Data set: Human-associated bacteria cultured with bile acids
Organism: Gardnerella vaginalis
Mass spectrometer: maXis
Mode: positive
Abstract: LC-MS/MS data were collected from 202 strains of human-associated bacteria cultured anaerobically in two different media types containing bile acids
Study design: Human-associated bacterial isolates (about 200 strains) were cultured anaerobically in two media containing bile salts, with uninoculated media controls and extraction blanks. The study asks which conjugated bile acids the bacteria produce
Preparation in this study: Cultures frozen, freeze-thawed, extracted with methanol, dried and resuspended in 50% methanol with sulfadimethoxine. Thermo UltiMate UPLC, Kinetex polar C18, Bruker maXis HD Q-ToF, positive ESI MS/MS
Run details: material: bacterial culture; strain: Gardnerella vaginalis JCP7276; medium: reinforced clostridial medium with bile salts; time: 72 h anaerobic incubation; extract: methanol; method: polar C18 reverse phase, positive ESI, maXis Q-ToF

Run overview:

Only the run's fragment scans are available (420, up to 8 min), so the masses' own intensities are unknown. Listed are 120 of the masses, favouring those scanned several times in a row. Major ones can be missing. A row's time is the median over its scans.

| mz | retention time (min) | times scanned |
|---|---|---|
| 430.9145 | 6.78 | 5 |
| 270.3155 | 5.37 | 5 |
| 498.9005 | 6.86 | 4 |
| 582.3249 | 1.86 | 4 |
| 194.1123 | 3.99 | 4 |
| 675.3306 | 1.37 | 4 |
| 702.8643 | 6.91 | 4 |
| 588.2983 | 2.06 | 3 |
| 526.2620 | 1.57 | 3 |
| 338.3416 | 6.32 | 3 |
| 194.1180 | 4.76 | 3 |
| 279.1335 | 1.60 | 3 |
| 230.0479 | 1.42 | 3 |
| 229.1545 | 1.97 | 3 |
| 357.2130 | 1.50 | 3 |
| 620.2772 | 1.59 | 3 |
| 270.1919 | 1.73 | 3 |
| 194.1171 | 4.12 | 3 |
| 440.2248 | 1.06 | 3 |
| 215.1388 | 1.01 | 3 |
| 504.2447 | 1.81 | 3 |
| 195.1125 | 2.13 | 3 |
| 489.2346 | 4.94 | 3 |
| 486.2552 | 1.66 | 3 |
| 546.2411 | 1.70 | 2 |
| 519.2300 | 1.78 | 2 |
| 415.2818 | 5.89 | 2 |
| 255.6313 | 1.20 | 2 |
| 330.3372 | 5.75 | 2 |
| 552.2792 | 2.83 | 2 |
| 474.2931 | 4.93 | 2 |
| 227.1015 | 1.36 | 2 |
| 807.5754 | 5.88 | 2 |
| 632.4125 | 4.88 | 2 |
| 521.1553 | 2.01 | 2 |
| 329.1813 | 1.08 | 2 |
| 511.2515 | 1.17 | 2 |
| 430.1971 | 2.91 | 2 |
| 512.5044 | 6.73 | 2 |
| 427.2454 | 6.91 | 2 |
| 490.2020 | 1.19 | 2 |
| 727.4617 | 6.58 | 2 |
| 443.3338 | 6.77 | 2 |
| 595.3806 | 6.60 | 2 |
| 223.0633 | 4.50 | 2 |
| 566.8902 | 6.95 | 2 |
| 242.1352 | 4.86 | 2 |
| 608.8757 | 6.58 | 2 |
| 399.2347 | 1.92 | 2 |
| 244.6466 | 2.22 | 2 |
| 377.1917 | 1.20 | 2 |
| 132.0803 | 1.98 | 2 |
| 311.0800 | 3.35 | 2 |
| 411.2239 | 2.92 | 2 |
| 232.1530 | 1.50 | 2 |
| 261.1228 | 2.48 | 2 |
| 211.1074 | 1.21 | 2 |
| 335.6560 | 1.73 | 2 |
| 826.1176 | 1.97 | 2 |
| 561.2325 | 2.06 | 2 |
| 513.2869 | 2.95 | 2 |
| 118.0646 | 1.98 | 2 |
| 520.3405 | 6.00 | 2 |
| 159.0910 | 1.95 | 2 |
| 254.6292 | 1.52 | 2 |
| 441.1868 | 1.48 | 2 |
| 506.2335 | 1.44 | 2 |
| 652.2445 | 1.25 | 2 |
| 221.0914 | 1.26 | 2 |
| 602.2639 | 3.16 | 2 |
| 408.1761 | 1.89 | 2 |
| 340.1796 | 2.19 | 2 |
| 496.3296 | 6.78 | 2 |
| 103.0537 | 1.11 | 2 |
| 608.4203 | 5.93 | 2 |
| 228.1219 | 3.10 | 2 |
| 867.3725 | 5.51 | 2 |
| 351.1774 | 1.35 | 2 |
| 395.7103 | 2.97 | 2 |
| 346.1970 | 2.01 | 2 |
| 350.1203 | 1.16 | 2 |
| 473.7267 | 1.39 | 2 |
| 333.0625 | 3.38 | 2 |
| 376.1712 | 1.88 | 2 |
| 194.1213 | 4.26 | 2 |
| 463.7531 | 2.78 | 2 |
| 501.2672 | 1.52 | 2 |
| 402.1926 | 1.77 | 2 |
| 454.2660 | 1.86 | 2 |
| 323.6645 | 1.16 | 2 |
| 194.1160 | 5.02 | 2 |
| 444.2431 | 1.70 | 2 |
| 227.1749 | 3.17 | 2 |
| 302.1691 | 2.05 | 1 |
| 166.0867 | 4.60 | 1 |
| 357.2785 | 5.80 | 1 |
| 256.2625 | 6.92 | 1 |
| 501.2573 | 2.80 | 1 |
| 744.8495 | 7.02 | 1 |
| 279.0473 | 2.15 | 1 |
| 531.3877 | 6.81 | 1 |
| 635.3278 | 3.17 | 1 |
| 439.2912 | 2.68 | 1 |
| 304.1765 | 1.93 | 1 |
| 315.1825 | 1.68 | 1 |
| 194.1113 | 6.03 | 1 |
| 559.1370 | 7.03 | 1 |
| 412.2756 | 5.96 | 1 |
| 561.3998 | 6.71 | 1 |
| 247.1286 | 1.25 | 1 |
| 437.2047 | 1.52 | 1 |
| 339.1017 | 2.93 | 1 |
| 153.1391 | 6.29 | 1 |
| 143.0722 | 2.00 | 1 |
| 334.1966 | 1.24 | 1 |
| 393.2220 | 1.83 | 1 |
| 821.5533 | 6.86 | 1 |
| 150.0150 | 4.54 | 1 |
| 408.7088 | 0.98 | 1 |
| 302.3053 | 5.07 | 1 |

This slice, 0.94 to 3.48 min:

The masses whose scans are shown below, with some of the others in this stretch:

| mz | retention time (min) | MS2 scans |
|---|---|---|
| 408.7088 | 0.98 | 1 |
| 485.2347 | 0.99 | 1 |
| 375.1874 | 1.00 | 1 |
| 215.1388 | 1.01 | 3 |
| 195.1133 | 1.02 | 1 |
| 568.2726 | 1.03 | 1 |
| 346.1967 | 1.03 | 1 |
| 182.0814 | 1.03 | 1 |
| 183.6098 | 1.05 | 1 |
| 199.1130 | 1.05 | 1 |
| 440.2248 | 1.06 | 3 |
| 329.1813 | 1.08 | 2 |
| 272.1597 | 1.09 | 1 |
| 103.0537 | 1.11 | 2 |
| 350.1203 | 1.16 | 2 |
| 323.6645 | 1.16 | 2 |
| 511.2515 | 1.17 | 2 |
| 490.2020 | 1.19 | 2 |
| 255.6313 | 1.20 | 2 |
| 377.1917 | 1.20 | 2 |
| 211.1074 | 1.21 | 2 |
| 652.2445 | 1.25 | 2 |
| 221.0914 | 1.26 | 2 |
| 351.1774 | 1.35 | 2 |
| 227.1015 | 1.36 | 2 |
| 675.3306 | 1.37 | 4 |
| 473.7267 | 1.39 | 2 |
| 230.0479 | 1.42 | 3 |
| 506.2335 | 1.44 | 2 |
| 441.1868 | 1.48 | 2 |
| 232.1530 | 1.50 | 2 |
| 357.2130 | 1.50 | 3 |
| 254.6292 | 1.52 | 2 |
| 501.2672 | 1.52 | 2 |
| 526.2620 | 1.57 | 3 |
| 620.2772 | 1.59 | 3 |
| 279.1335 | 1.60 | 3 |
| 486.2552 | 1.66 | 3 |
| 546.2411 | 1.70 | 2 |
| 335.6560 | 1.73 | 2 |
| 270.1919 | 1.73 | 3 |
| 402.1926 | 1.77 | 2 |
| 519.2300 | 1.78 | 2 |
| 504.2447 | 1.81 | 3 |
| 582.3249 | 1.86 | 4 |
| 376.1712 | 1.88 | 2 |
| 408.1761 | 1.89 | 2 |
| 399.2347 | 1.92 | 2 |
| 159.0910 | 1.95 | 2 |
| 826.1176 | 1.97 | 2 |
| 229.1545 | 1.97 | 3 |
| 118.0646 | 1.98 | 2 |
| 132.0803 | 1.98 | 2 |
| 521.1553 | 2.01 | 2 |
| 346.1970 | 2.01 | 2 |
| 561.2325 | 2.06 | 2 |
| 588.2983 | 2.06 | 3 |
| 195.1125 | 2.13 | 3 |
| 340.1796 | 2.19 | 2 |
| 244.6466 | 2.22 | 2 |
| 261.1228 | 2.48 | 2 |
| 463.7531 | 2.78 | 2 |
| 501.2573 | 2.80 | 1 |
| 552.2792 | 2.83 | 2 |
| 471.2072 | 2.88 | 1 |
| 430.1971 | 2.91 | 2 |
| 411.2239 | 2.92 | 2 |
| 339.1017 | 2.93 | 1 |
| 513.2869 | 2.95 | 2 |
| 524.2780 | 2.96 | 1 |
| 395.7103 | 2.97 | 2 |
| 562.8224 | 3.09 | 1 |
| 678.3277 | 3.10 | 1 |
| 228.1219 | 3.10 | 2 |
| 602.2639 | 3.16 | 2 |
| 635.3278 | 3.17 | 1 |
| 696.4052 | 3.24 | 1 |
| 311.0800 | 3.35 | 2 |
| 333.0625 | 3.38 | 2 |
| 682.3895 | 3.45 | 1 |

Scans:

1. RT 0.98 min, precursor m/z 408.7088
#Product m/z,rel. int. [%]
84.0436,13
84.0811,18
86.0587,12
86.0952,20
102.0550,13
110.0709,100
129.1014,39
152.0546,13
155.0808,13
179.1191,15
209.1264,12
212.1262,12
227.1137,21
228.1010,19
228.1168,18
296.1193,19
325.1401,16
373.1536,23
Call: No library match. Formula: undetermined. By mass alone: 110.0709 C5H8N3+, 102.0550 C4H8NO2+, 84.0811 C5H10N+, 84.0436 C4H6NO+. Commonly read as 110.0709 (histidine immonium), 84.0811 (lysine or pipecolate immonium), though other structures fit.

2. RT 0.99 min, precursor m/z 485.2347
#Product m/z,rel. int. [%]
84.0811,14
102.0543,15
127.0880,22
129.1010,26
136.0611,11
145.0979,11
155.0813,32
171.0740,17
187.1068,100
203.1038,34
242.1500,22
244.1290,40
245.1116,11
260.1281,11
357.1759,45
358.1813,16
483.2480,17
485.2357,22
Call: Ion formula probably C20H33N6O8+. This scan alone may not settle the call.
Assigned peaks: 84.0811 C5H10N+; 102.0543 C4H8NO2+; 145.0979 C6H13N2O2+; 155.0813 C7H11N2O2+; 187.1068 C8H15N2O3+; 242.1500 C11H20N3O3+; 244.1290 C10H18N3O4+; 245.1116 C8H15N5O4+•; 260.1281 C15H18NO3+; 357.1759 C15H25N4O6+; 485.2357 C20H33N6O8+ precursor

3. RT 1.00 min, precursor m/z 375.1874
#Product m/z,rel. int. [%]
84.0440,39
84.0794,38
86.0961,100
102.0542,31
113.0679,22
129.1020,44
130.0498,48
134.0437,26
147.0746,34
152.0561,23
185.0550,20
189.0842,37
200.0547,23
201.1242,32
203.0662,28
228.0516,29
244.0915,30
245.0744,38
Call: Ion formula probably C15H27N4O7+.
Chance of each structure for C15H26N4O7 [M+H]+: Leu-Asp-Gln, CC(C)CC(N)C(=O)NC(CC(=O)O)C(=O)NC(CCC(N)=O)C(=O)O: 0.07; Ile-Asp-Gln, CCC(C)C(N)C(=O)NC(CC(=O)O)C(=O)NC(CCC(N)=O)C(=O)O: 0.06; Asp-Ile-Gln, CCC(C)C(NC(=O)C(N)CC(=O)O)C(=O)NC(CCC(N)=O)C(=O)O: 0.06; Glu-Asn-Ile, CCC(C)C(NC(=O)C(CC(N)=O)NC(=O)C(N)CCC(=O)O)C(=O)O: 0.06; none of these: 0.75
Assigned peaks: 84.0440 C4H6NO+; 86.0961 C5H12N+; 102.0542 C4H8NO2+; 129.1020 C6H13N2O+; 130.0498 C5H8NO3+; 152.0561 C4H10NO5+; 185.0550 C7H9N2O4+; 200.0547 C8H10NO5+; 201.1242 C9H17N2O3+; 203.0662 C7H11N2O5+; 228.0516 C9H10NO6+; 244.0915 C9H14N3O5+

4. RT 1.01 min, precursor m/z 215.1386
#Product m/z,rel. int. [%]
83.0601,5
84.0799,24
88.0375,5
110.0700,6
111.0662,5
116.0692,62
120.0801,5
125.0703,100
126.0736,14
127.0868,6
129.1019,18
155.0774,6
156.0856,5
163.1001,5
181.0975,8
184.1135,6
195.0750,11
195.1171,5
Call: Ion C10H19N2O3+, likely [M+H]+ of C10H18N2O3; structure open. This scan alone may not settle the call.
Assigned peaks: 83.0601 C4H7N2+; 84.0799 C5H10N+; 120.0801 C8H10N+; 125.0703 C6H9N2O+ (loss of C4H10O2); 127.0868 C6H11N2O+ (loss of C4H8O2); 129.1019 C6H13N2O+ (loss of C4H6O2); 181.0975 C9H13N2O2+

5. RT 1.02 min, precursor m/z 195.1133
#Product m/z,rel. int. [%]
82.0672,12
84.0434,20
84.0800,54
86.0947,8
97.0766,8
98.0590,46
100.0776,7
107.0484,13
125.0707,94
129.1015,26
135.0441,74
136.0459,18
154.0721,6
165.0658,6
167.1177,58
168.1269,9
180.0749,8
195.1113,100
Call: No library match. Candidate ion formulas, none certain: C10H15N2O2+, score 0.46. Neutral losses: CO to 167.1177. By mass alone: 97.0766 C5H9N2+, 84.0800 C5H10N+. Commonly read as 84.0800 (lysine or pipecolate immonium), though other structures fit.

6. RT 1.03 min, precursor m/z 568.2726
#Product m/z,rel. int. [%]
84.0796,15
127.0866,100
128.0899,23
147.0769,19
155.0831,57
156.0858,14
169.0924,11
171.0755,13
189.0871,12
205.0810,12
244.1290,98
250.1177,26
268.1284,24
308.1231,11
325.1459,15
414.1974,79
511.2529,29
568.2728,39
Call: Ion C24H38N7O9+, likely [M+H]+ of C24H37N7O9; structure open. Likely class: Polypeptides.
Chance of each structure for C24H37N7O9 [M+H]+: NCC(=O)N1CCCC1C(=O)N1CC(O)CC1C(=O)NCC(=O)N1CCCC1C(=O)NC(CCC(N)=O)C(=O)O (in silico): 0.11; none of these: 0.89
Assigned peaks: 127.0866 C6H11N2O+; 147.0769 C5H11N2O3+; 171.0755 C7H11N2O3+; 189.0871 C7H13N2O4+; 205.0810 C7H13N2O5+; 244.1290 C10H18N3O4+; 250.1177 C12H16N3O3+; 268.1284 C12H18N3O4+; 308.1231 C14H18N3O5+; 325.1459 C9H21N6O7+; 414.1974 C17H28N5O7+; 511.2529 C22H35N6O8+ (loss of C2H3NO); 568.2728 C24H38N7O9+ precursor

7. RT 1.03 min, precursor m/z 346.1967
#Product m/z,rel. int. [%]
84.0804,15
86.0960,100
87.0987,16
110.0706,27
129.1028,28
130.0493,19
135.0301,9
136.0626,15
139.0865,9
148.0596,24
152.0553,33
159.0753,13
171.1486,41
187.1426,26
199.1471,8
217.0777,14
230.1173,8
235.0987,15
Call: Ion formula probably C15H28N3O6+.
Chance of each structure for C15H27N3O6 [M+H]+: CC(C)CC(N)C(=O)NC(C)(C)C(=O)NC(CCC(=O)O)C(=O)O: 0.09; CCC(NC(=O)C(N)CC(C)C)C(=O)NC(CCC(=O)O)C(=O)O (in silico): 0.09; none of these: 0.82
Assigned peaks: 84.0804 C5H10N+; 86.0960 C5H12N+; 110.0706 C5H8N3+; 129.1028 C6H13N2O+; 130.0493 C5H8NO3+; 136.0626 C7H8N2O+•; 139.0865 C7H11N2O+; 148.0596 C5H10NO4+; 152.0553 C4H10NO5+; 171.1486 C9H19N2O+; 230.1173 C14H16NO2+

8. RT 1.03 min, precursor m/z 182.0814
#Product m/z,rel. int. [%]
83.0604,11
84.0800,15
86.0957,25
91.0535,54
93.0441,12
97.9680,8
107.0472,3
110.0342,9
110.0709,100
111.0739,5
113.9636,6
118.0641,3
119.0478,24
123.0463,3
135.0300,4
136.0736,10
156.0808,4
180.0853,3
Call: Ion C9H12NO3+, likely [M+H]+ of C9H11NO3; structure open.

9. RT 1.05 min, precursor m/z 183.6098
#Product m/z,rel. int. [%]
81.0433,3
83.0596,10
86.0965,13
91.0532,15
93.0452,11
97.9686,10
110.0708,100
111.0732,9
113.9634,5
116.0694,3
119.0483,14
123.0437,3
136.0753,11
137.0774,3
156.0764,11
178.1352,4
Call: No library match. Formula: undetermined.

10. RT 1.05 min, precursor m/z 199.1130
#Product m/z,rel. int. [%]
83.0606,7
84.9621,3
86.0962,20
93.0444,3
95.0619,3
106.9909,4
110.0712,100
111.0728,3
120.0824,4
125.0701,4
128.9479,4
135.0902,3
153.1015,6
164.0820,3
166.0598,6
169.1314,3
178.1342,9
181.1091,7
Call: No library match. Formula: undetermined.

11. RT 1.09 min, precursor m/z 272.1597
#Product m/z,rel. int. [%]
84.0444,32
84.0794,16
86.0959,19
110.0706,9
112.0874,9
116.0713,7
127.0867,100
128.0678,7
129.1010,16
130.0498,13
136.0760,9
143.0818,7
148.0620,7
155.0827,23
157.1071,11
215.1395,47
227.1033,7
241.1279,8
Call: [M+H]+ of C12H21N3O4; a weak lead is Gly-Pro-Val, CC(C)C(NC(=O)C1CCCN1C(=O)CN)C(=O)O or something close to it.
Assigned peaks: 84.0444 C4H6NO+; 86.0959 C5H12N+; 110.0706 C5H8N3+; 112.0874 C5H10N3+; 116.0713 C5H10NO2+; 127.0867 C6H11N2O+; 130.0498 C5H8NO3+; 136.0760 C8H10NO+; 143.0818 C6H11N2O2+; 215.1395 C10H19N2O3+ (loss of C2H3NO); 227.1033 C10H15N2O4+ (loss of C2H7N)

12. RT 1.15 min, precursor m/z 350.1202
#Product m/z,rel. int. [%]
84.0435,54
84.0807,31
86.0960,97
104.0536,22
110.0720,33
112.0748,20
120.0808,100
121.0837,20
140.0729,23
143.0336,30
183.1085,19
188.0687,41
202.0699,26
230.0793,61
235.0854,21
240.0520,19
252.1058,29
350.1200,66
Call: Ion formula probably C15H21NNaO7+. This scan alone may not settle the call.
Assigned peaks: 84.0435 C4H6NO+; 84.0807 C5H10N+; 86.0960 C5H12N+; 112.0748 C6H10NO+; 120.0808 C8H10N+; 143.0336 C6H7O4+; 188.0687 C9H11NNaO2+; 202.0699 C8H12NO5+; 230.0793 C11H13NNaO3+; 350.1200 C15H21NNaO7+ precursor

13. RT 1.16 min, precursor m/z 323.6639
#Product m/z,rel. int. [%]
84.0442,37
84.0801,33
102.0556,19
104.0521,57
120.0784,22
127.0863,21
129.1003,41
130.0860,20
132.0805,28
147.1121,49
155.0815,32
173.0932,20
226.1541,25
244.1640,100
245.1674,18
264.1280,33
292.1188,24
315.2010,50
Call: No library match. Formula: undetermined. By mass alone: 102.0556 C4H8NO2+, 84.0801 C5H10N+, 84.0442 C4H6NO+. Commonly read as 84.0801 (lysine or pipecolate immonium), 84.0442 (glutamate or glutamine fragment), though other structures fit.

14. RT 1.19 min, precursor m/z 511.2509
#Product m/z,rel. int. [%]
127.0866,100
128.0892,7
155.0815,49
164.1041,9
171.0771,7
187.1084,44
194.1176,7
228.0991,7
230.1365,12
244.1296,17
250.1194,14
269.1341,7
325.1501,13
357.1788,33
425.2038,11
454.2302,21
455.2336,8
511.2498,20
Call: [M+H]+ of C22H34N6O8; a weak lead is CC(NC(=O)C1CCCN1C(=O)CNC(=O)C1CC(O)CN1C(=O)C1CCCN1C(=O)CN)C(=O)O or something close to it.
Assigned peaks: 127.0866 C6H11N2O+; 155.0815 C7H11N2O2+; 171.0771 C7H11N2O3+; 187.1084 C8H15N2O3+; 194.1176 C11H16NO2+; 244.1296 C10H18N3O4+; 250.1194 C12H16N3O3+; 325.1501 C14H21N4O5+; 425.2038 C19H29N4O7+ (loss of C3H6N2O); 454.2302 C20H32N5O7+ (loss of C2H3NO); 511.2498 C22H35N6O8+ precursor

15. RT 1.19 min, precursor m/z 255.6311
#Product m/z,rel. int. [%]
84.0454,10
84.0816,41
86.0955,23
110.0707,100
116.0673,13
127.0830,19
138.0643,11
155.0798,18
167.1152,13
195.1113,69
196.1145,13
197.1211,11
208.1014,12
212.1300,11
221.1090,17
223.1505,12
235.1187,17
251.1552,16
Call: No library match. Formula: undetermined.

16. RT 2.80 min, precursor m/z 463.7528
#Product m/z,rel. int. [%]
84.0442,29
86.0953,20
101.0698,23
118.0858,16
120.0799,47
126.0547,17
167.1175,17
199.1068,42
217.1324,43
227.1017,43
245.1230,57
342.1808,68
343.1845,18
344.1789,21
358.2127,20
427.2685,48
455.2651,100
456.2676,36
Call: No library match. Formula: undetermined. By mass alone: 120.0799 C8H10N+, 118.0858 C5H12NO2+, 84.0442 C4H6NO+. Commonly read as 120.0799 (phenylalanine immonium), 84.0442 (glutamate or glutamine fragment), though other structures fit.

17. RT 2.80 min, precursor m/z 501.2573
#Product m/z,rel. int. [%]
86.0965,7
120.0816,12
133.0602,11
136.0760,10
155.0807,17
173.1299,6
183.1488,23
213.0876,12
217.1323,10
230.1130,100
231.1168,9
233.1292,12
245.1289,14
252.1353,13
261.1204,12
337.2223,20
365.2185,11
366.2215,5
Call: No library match. Formula: undetermined. By mass alone: 136.0760 C8H10NO+, 120.0816 C8H10N+, 86.0965 C5H12N+.

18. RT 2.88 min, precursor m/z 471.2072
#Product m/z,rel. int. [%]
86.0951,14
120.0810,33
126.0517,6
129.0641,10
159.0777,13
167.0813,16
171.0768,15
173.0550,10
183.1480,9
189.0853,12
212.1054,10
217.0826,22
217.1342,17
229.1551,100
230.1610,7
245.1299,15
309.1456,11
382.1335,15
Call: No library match. Formula: undetermined. By mass alone: 173.0550 C6H9N2O4+, 120.0810 C8H10N+. Commonly read as 120.0810 (phenylalanine immonium), though other structures fit.

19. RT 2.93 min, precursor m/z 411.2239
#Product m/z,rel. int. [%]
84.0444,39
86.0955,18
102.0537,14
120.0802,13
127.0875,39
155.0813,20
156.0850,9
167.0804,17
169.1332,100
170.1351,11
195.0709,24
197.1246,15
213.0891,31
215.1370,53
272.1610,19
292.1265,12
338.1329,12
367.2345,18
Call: Ion formula probably C19H31N4O6+. This scan alone may not settle the call.
Assigned peaks: 84.0444 C4H6NO+; 86.0955 C5H12N+; 120.0802 C8H10N+; 127.0875 C6H11N2O+; 155.0813 C7H11N2O2+; 169.1332 C9H17N2O+; 197.1246 C5H17N4O4+; 213.0891 C12H11N3O+•; 272.1610 C12H22N3O4+; 338.1329 C15H20N3O6+ (loss of C4H11N); 367.2345 C18H31N4O4+ (loss of CO2)

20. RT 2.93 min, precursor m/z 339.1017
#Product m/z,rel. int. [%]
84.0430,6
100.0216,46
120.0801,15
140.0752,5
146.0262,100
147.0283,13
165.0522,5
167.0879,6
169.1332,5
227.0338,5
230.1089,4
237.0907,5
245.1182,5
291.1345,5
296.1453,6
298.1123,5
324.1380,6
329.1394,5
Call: Ion formula probably C15H19N2O5S+. This scan alone may not settle the call.
Assigned peaks: 100.0216 C4H6NS+; 120.0801 C8H10N+; 146.0262 C5H8NO2S+; 167.0879 C10H15S+; 227.0338 C13H7O4+; 245.1182 C15H17O3+ (loss of H2N2O2S); 291.1345 C15H19N2O4+ (loss of OS)

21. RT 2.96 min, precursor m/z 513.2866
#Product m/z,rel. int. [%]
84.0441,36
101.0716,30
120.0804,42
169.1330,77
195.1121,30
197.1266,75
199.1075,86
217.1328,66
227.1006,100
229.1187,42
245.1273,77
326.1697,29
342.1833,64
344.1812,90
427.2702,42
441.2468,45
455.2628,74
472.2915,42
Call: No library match. Formula: undetermined. By mass alone: 120.0804 C8H10N+, 101.0716 C4H9N2O+, 84.0441 C4H6NO+. Commonly read as 120.0804 (phenylalanine immonium), 84.0441 (glutamate or glutamine fragment), though other structures fit.

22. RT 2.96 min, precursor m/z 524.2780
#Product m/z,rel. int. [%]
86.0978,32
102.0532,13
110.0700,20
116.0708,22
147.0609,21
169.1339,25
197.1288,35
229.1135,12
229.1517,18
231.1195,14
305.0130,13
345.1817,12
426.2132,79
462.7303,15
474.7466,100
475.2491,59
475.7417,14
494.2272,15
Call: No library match. Formula: undetermined. By mass alone: 169.1339 C9H17N2O+, 116.0708 C5H10NO2+.

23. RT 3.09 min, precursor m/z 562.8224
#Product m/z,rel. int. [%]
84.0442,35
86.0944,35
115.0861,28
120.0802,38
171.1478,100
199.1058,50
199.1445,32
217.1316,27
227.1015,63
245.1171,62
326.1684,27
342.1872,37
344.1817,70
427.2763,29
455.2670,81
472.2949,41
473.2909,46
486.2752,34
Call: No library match. Formula: undetermined. By mass alone: 120.0802 C8H10N+, 115.0861 C5H11N2O+, 84.0442 C4H6NO+. Commonly read as 120.0802 (phenylalanine immonium), 84.0442 (glutamate or glutamine fragment), though other structures fit.

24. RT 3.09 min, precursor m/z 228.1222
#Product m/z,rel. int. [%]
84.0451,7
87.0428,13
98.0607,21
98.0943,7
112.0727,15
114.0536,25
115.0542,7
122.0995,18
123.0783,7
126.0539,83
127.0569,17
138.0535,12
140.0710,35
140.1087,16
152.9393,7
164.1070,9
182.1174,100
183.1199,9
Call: The ion is C11H18NO4+. This scan alone may not settle the call.

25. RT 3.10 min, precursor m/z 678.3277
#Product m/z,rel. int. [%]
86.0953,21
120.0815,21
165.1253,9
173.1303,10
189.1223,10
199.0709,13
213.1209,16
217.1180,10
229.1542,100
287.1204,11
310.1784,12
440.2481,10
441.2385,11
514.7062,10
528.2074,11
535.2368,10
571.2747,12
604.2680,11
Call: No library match. Formula: undetermined. By mass alone: 120.0815 C8H10N+. Commonly read as 120.0815 (phenylalanine immonium), though other structures fit.

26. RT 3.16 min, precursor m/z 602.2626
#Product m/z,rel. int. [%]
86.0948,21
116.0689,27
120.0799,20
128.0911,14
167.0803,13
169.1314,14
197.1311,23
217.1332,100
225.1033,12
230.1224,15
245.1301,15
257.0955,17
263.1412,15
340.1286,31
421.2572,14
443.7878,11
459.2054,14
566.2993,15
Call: Ion C29H40N5O7S+, likely [M+H]+ of C29H39N5O7S; structure open. This scan alone may not settle the call.
Chance of each structure for C29H39N5O7S [M+H]+: CSCCC(NC(=O)C1CCC(=O)N1)C(=O)N1CCCC1C(=O)NC(Cc1ccccc1)C(=O)N1CCCC1C(=O)O (in silico): 0.18; none of these: 0.82
Assigned peaks: 120.0799 C8H10N+; 167.0803 C6H9N5O+•; 217.1332 C13H17N2O+; 459.2054 C23H31N4O4S+

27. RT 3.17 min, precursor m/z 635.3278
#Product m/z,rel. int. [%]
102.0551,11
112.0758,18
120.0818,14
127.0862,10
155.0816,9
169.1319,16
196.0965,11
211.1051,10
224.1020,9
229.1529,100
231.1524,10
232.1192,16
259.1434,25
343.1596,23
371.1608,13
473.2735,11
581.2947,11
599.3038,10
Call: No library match. Formula: undetermined. Neutral losses: 2 H2O to 599.3038, 3 H2O to 581.2947, C6H10O5 to 473.2735. By mass alone: 102.0551 C4H8NO2+.

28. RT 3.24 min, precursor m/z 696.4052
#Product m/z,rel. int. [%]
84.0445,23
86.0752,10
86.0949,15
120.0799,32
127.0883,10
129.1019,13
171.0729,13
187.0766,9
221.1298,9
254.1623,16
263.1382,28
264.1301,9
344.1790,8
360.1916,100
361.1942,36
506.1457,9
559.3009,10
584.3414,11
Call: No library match. Formula: undetermined. By mass alone: 120.0799 C8H10N+, 84.0445 C4H6NO+. Commonly read as 120.0799 (phenylalanine immonium), 84.0445 (glutamate or glutamine fragment), though other structures fit.

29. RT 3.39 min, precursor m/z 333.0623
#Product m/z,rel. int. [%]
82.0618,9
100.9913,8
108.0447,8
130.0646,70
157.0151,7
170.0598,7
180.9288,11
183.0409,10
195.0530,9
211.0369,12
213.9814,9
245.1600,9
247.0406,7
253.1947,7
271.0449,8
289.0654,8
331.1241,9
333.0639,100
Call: Likely Sulfadimethoxine, COc1cc(NS(=O)(=O)c2ccc(N)cc2)nc(OC)n1 or a close isomer (C12H14N4O4S, [M+Na]+). Another ion of the same compound would help confirm this.
Assigned peaks: 82.0618 C3H9NNa+; 108.0447 C6H6NO+; 130.0646 C9H8N+; 195.0530 C10H8N2NaO+; 271.0449 C10H8N4NaO4+ (loss of C2H6S); 333.0639 C12H14N4NaO4S+ precursor

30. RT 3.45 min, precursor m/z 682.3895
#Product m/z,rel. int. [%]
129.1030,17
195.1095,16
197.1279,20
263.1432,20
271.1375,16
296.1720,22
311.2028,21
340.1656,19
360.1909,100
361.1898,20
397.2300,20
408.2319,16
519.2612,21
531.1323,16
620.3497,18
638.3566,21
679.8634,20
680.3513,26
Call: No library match. Formula: undetermined. By mass alone: 129.1030 C6H13N2O+.

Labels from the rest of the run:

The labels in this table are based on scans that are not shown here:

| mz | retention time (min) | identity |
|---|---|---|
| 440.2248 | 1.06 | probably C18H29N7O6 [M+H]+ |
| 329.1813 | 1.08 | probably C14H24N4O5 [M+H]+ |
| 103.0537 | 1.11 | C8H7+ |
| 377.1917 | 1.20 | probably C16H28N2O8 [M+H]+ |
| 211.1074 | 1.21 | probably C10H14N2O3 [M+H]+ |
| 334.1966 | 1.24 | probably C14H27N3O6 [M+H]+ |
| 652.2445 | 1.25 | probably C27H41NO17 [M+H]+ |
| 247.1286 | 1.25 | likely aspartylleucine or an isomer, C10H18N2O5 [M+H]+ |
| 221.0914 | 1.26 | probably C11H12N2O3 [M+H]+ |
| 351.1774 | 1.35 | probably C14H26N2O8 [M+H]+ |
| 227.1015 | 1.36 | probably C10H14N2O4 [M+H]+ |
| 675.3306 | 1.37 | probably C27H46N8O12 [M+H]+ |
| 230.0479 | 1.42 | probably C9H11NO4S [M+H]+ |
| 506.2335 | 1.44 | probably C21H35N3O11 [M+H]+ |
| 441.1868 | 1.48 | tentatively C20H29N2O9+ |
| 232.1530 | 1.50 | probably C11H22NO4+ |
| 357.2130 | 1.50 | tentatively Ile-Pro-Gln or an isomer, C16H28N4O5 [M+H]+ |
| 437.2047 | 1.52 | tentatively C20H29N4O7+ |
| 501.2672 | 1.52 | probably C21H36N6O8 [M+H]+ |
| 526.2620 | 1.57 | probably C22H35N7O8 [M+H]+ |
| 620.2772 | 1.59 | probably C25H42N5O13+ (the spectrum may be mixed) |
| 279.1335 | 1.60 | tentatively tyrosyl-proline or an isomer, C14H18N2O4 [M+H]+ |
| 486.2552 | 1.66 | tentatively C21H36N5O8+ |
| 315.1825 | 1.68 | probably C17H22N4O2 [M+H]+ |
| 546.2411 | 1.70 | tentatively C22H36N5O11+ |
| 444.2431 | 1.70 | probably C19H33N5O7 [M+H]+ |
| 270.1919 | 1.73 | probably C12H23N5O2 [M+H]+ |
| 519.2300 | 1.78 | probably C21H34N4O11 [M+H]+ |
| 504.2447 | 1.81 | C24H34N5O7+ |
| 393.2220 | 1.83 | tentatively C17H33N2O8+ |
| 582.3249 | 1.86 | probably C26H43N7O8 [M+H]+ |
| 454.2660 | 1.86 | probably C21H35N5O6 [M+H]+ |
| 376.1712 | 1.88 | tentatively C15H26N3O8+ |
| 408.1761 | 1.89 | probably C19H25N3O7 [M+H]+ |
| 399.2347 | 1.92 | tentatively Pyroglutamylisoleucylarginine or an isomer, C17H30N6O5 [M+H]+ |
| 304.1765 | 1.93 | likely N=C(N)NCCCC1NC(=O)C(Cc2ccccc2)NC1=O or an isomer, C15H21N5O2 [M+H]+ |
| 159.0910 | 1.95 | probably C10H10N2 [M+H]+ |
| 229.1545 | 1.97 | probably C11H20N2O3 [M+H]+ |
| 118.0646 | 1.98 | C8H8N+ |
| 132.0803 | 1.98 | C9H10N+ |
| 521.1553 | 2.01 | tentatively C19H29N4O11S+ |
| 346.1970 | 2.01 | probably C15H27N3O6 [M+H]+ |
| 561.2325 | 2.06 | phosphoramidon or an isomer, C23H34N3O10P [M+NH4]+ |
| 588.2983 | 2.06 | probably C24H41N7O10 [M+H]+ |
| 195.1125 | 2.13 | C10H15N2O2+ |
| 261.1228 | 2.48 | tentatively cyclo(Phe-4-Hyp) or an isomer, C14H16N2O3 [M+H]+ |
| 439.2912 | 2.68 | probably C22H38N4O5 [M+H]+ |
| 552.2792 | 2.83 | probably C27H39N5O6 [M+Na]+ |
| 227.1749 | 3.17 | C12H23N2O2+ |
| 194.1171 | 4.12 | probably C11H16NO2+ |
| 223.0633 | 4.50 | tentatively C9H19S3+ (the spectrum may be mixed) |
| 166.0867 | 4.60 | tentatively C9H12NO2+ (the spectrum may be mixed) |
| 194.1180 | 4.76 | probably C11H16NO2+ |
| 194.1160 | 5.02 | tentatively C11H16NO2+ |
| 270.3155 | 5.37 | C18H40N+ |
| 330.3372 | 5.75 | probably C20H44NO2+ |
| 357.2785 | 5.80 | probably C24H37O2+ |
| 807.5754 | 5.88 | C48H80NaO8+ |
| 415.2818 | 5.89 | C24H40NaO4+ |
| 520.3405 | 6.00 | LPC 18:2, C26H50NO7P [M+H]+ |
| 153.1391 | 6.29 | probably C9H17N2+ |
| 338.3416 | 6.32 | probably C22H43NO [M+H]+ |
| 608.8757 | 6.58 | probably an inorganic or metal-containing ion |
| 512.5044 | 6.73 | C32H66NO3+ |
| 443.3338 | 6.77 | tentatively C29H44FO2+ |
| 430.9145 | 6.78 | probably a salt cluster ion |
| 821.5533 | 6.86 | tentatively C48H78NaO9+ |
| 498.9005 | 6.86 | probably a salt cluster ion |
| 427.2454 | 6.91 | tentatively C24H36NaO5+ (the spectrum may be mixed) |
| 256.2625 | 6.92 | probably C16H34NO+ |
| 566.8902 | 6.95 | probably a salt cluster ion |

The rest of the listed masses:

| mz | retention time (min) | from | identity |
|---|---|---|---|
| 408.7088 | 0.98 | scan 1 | no label |
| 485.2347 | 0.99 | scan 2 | tentatively C20H33N6O8+ |
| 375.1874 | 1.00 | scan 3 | tentatively C15H27N4O7+ |
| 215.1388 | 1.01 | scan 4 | probably C10H18N2O3 [M+H]+ |
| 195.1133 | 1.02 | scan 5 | no label |
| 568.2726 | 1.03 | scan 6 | probably C24H37N7O9 [M+H]+ |
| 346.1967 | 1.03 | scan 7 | tentatively C15H28N3O6+ |
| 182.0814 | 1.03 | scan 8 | probably C9H11NO3 [M+H]+ |
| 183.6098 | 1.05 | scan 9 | no label |
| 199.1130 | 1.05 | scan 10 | no label |
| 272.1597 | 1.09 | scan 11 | tentatively Gly-Pro-Val or an isomer, C12H21N3O4 [M+H]+ |
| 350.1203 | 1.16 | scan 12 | tentatively C15H21NNaO7+ |
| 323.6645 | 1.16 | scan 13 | no label |
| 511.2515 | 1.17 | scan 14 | tentatively CC(NC(=O)C1CCCN1C(=O)CNC(=O)C1CC(O)CN1C(=O)C1CCCN1C(=O)CN)C(=O)O or an isomer, C22H34N6O8 [M+H]+ |
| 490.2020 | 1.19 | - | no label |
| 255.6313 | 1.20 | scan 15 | no label |
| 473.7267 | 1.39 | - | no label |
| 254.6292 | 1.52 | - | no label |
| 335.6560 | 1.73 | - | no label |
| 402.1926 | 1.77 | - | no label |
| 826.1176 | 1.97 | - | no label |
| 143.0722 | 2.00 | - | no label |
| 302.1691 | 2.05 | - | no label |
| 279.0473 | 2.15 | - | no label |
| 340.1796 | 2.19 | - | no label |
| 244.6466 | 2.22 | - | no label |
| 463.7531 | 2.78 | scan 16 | no label |
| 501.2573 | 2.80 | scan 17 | no label |
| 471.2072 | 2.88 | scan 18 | no label |
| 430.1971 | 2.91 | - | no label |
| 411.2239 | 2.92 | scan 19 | tentatively C19H31N4O6+ |
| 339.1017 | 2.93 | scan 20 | tentatively C15H19N2O5S+ |
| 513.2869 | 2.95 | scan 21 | no label |
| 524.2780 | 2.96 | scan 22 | no label |
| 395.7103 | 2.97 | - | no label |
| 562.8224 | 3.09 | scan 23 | no label |
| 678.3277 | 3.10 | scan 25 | no label |
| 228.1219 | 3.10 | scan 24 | probably C11H18NO4+ |
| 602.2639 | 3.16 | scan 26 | probably C29H39N5O7S [M+H]+ |
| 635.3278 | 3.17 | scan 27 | no label |
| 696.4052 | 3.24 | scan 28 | no label |
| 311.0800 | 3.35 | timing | probably [M+H]+ of the molecule that gives 333.0625 (likely Sulfadimethoxine or an isomer), often an added standard |
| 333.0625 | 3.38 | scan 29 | likely Sulfadimethoxine or an isomer, C12H14N4O4S [M+Na]+, often an added standard |
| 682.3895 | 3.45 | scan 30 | no label |
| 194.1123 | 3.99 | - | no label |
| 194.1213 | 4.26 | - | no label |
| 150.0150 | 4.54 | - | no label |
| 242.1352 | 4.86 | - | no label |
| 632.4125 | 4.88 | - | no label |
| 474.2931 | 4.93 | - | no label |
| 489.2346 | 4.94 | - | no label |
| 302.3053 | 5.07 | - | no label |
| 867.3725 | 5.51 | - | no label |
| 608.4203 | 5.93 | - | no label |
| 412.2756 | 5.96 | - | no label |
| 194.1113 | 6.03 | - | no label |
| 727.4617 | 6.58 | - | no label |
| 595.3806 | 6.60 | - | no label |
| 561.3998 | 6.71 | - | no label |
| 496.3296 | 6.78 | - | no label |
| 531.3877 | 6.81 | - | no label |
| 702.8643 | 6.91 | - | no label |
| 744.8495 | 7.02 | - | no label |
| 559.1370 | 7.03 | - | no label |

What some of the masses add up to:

- At 3.38 min, 2 masses probably come from one molecule, likely Sulfadimethoxine or an isomer (C12H14N4O4S), often an added standard: 333.0625 [M+Na]+ and 311.0800 [M+H]+.